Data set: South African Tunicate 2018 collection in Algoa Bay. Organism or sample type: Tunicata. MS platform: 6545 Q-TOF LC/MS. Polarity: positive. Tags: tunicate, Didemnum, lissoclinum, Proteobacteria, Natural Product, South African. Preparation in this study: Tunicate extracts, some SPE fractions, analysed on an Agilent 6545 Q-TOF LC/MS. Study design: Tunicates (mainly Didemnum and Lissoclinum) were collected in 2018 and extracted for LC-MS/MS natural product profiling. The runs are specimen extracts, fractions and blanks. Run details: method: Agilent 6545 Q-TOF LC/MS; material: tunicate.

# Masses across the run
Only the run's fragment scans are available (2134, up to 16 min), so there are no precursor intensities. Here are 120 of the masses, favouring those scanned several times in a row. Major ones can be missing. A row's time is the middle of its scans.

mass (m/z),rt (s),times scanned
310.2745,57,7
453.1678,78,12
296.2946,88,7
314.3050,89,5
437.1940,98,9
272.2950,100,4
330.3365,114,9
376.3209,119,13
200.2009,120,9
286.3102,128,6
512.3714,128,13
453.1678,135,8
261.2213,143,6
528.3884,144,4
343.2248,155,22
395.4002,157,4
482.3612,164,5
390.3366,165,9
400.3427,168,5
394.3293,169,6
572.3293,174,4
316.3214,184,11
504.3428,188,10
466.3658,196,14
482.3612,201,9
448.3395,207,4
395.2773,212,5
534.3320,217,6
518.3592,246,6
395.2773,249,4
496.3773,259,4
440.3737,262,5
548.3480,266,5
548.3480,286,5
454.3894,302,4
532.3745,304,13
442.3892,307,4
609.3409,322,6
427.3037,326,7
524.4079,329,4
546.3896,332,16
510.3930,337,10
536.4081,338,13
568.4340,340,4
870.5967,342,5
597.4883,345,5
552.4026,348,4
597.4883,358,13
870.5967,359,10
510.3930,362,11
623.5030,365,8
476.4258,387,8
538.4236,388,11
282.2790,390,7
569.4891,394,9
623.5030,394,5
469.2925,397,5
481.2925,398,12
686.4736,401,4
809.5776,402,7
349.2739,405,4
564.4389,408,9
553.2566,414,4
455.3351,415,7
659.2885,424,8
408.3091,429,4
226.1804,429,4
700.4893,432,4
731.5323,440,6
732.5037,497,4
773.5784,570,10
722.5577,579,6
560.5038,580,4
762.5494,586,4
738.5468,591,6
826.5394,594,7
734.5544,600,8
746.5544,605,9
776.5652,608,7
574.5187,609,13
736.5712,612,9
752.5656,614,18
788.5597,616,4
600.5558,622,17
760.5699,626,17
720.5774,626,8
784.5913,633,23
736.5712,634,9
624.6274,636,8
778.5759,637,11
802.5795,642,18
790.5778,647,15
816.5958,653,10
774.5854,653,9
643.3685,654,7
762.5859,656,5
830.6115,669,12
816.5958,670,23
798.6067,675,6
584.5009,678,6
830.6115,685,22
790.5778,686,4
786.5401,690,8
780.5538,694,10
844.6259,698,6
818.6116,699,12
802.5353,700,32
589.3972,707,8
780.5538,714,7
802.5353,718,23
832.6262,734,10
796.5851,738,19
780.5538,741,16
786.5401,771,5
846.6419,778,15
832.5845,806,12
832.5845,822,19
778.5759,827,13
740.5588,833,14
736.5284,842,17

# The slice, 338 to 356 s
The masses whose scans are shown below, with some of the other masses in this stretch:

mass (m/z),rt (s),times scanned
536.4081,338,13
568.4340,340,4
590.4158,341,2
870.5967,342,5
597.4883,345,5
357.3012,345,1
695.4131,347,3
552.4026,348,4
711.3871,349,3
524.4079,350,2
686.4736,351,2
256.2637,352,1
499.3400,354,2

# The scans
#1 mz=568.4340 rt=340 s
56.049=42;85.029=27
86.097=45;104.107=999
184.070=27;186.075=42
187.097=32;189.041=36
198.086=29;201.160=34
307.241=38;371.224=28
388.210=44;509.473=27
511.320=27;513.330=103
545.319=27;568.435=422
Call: Tentative composition C29H63NO7P+. Estimated probability 0.58.
Possible structures for C29H63NO7P [M]+ (probability): CCCCCCCCCCCCCCCCCCOCC(OC)C(COP(=O)(O)OCC[N+](C)(C)C)OC, p=38%; something else, p=62%

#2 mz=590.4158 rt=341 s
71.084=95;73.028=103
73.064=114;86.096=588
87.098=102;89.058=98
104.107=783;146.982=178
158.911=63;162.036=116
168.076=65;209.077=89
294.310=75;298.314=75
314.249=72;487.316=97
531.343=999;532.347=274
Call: Ion C29H62NNaO7P+, likely [M+Na]+ of C29H62NO7P; structure open. Estimated probability 0.84. Likely class: Glycerophospholipids.
Possible structures (probability): CCCCCCCCCCCCCCCCCCC(COCC(O)COP(=O)([O-])OCC[N+](C)(C)C)OC as [M+Na]+ (in silico), p=9%; CCCCCCCCCCCCCCCCCCOCC(OC)C(COP(=O)(O)OCC[N+](C)(C)C)OC as [M+Na]+, p=7%; something else, p=84%

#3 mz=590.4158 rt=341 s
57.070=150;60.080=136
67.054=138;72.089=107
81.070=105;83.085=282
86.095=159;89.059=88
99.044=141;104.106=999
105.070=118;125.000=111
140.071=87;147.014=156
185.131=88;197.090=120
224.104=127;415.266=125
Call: Ion C29H62NNaO7P+, likely [M+Na]+ of C29H62NO7P; structure open. Estimated probability 0.83. Likely class: Glycerophospholipids. A better scan would help confirm this.
Possible structures (probability): CCCCCCCCCCCCCCCCCCC(COCC(O)COP(=O)([O-])OCC[N+](C)(C)C)OC as [M+Na]+ (in silico), p=7%; CCCCCCCCCCCCCCCCCCOCC(OC)C(COP(=O)(O)OCC[N+](C)(C)C)OC as [M+Na]+, p=6%; something else, p=87%

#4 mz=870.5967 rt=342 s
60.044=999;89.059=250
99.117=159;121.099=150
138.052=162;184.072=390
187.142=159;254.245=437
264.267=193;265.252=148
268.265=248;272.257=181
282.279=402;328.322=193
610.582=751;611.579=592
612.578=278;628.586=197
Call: Small ions: 99.117 C7H15+, 89.059 C4H9O2+, 60.044 C2H6NO+. Often a marker: 89.059 (polyethylene glycol unit); isomers are possible.

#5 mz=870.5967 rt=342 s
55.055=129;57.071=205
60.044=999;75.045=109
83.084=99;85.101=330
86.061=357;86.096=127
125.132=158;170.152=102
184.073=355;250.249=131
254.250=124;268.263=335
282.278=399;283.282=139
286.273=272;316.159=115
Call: Small ions: 125.132 C9H17+, 86.096 C5H12N+, 85.101 C6H13+, 60.044 C2H6NO+, 55.055 C4H7+.

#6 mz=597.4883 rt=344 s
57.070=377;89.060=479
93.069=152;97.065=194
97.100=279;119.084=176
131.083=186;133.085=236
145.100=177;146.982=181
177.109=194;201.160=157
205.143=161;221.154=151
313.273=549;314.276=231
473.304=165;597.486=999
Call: Composition C39H65O4+; not identified further. A better scan would help confirm this. Estimated probability 0.91.

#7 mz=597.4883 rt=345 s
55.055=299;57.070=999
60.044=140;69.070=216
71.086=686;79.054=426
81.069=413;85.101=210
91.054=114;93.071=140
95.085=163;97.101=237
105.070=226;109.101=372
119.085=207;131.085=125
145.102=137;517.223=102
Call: Composition C39H65O4+; not identified further. Estimated probability 0.93.

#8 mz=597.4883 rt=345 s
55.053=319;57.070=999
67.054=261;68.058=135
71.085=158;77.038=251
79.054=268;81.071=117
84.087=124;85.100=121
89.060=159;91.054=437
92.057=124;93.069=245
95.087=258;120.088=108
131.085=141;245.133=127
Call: Composition C39H65O4+; not identified further. A better scan would help confirm this. Estimated probability 0.91.

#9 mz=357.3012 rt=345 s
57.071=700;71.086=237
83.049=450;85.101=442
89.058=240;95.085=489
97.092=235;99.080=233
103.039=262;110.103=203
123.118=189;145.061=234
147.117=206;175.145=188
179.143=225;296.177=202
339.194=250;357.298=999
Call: Tentative composition C21H41O4+. Estimated probability 0.82.
Possible structures for C21H40O4 [M+H]+ (probability): FAHFA 18:0/3:0, CCCCCCCCCCCCCCCCCC(=O)OC(C)C(=O)O, p=10%; something else, p=90%

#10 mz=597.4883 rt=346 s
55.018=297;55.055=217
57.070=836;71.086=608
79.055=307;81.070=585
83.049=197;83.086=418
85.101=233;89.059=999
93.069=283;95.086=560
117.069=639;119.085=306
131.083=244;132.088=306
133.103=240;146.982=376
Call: Tentative composition C39H65O4+. Estimated probability 0.69.

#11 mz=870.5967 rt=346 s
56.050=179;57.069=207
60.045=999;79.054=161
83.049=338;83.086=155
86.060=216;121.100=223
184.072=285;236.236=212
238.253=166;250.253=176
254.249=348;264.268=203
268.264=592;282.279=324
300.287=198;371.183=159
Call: Small ions: 121.100 C9H13+, 86.060 C4H8NO+, 60.045 C2H6NO+, 57.069 C4H9+, 56.050 C3H6N+.

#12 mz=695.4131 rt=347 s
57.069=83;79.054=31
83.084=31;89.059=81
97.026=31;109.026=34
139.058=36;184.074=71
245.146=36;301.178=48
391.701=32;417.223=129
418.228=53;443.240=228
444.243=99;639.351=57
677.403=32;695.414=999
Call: Losses from the precursor: H2O to 677.403, C4H8 to 639.351. Small ions: 89.059 C4H9O2+, 79.054 C6H7+, 57.069 C4H9+. Often a marker: 89.059 (polyethylene glycol unit); isomers are possible.

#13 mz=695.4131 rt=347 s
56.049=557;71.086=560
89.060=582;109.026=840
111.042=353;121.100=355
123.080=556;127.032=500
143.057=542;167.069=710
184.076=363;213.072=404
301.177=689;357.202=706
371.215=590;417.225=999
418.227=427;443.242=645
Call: Small ions: 89.060 C4H9O2+, 71.086 C5H11+, 56.049 C3H6N+. Often a marker: 89.060 (polyethylene glycol unit); isomers are possible.

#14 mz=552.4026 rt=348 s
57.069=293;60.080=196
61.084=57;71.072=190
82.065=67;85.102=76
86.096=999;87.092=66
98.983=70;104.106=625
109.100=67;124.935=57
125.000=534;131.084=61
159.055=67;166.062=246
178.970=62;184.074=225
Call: Tentatively the lipid LPC 20:0 (C28H58NO7P, [M+H]+). Estimated probability 0.58.

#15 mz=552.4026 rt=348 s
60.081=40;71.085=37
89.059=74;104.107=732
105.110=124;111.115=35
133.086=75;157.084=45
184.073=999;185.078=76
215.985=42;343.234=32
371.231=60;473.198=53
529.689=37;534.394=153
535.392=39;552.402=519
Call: Level 3: LPC 20:0 | C28H58NO7P | [M+H]+.

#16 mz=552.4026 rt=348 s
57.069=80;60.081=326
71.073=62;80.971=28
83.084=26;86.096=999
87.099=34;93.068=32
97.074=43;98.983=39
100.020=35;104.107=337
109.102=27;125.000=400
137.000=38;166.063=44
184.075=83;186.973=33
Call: Tentatively the lipid LPC 20:0 (C28H58NO7P, [M+H]+). Estimated probability 0.60.

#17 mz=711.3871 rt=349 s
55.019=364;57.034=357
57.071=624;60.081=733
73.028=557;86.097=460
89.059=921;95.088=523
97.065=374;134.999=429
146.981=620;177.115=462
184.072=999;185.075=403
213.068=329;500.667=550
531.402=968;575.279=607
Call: Small ions: 89.059 C4H9O2+, 86.097 C5H12N+, 73.028 C3H5O2+, 60.081 C3H10N+, 57.071 C4H9+. Often a marker: 89.059 (polyethylene glycol unit); isomers are possible.

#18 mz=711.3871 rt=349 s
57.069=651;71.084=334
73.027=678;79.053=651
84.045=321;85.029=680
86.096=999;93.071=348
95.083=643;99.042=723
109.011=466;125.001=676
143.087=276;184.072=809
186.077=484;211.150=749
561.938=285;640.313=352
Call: Small ions: 86.096 C5H12N+, 85.029 C4H5O2+, 84.045 C4H6NO+, 79.053 C6H7+. Often a marker: 84.045 (glutamate or glutamine fragment); isomers are possible.

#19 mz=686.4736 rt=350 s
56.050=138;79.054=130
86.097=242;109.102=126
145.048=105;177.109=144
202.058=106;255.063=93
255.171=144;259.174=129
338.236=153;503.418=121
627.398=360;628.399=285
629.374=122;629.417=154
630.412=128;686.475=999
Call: Losses from the precursor: C4H8 to 630.412, C3H9N to 627.398. Tentative composition C35H70NNaO8P+. Estimated probability 0.58. Likely class: Glycerophospholipids.
Possible structures for C35H70NO8P [M+Na]+ (probability): CCCCCCCCCCCCCC(=O)OCC(OC(=O)CCCCCCCCCCCCC)OP(=O)([O-])OCC[N+](C)(C)C, p=10%; something else, p=90%

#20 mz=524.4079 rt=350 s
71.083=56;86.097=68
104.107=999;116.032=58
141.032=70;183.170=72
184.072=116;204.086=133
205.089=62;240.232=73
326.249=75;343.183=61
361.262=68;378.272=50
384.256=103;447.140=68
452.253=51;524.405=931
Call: Probably LPC O-19:0, C27H58NO6P, as [M+H]+. Estimated probability 0.75.

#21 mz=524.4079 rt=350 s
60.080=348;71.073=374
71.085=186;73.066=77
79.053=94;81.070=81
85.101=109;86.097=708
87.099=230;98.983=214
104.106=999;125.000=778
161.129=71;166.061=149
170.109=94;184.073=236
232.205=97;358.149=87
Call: Ion C27H59NO6P+, likely [M+H]+ of C27H58NO6P; structure open. Estimated probability 0.76. Likely class: Glycerophospholipids.
Possible structures for C27H58NO6P [M+H]+ (probability): Edelfosine, CCCCCCCCCCCCCCCCCCOCC(COP(=O)([O-])OCC[N+](C)(C)C)OC, p=27%; something else, p=73%

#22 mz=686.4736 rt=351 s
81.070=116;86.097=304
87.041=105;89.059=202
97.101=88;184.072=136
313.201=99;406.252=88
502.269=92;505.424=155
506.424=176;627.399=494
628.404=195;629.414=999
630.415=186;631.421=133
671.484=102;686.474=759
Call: Losses from the precursor: C3H9N to 627.399. Probably PC 27:0, C35H70NO8P, as [M+Na]+. Estimated probability 0.75.

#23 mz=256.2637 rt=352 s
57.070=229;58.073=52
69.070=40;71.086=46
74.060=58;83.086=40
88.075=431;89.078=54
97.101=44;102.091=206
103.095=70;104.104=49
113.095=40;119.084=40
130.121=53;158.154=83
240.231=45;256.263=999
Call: [M+H]+ of C16H33NO; probably Palmitamide, CCCCCCCCCCCCCCCC(N)=O or a near isomer. Estimated probability 0.83. Likely class: Fatty Acyls.

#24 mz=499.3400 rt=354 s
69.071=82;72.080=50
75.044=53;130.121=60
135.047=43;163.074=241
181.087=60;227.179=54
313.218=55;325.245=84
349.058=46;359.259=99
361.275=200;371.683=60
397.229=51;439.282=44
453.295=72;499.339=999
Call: Small ions: 75.044 C3H7O2+, 72.080 C4H10N+.

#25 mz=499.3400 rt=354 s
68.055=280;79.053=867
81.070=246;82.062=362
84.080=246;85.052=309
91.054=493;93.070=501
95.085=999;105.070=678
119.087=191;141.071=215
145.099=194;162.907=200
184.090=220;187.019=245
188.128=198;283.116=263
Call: Small ions: 105.070 C8H9+, 95.085 C7H11+, 93.070 C7H9+, 91.054 C7H7+, 79.053 C6H7+. Often a marker: 91.054 (benzyl or tropylium); isomers are possible.

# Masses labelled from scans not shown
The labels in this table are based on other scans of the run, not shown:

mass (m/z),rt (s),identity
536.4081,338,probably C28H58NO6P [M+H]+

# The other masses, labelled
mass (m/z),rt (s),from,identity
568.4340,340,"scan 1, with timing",probably [M+H]+ of the molecule that gives 590.4158 (C29H62NO7P)
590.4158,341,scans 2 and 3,probably C29H62NO7P [M+Na]+
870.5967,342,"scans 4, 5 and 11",unknown
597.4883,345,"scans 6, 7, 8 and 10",probably C39H65O4+
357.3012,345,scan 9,tentatively C21H41O4+
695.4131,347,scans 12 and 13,unknown
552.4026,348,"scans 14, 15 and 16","LPC 20:0, C28H58NO7P [M+H]+"
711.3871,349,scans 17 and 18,unknown
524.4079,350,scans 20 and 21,"likely LPC O-19:0, C27H58NO6P [M+H]+"
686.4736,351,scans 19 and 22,"likely PC 27:0, C35H70NO8P [M+Na]+"
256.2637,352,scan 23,"likely Palmitamide or an isomer, C16H33NO [M+H]+, usually a lab contaminant"
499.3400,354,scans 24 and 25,unknown

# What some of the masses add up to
- At 341 s, 2 masses probably come from one molecule, C29H62NO7P: 590.4158 [M+Na]+ and 568.4340 [M+H]+.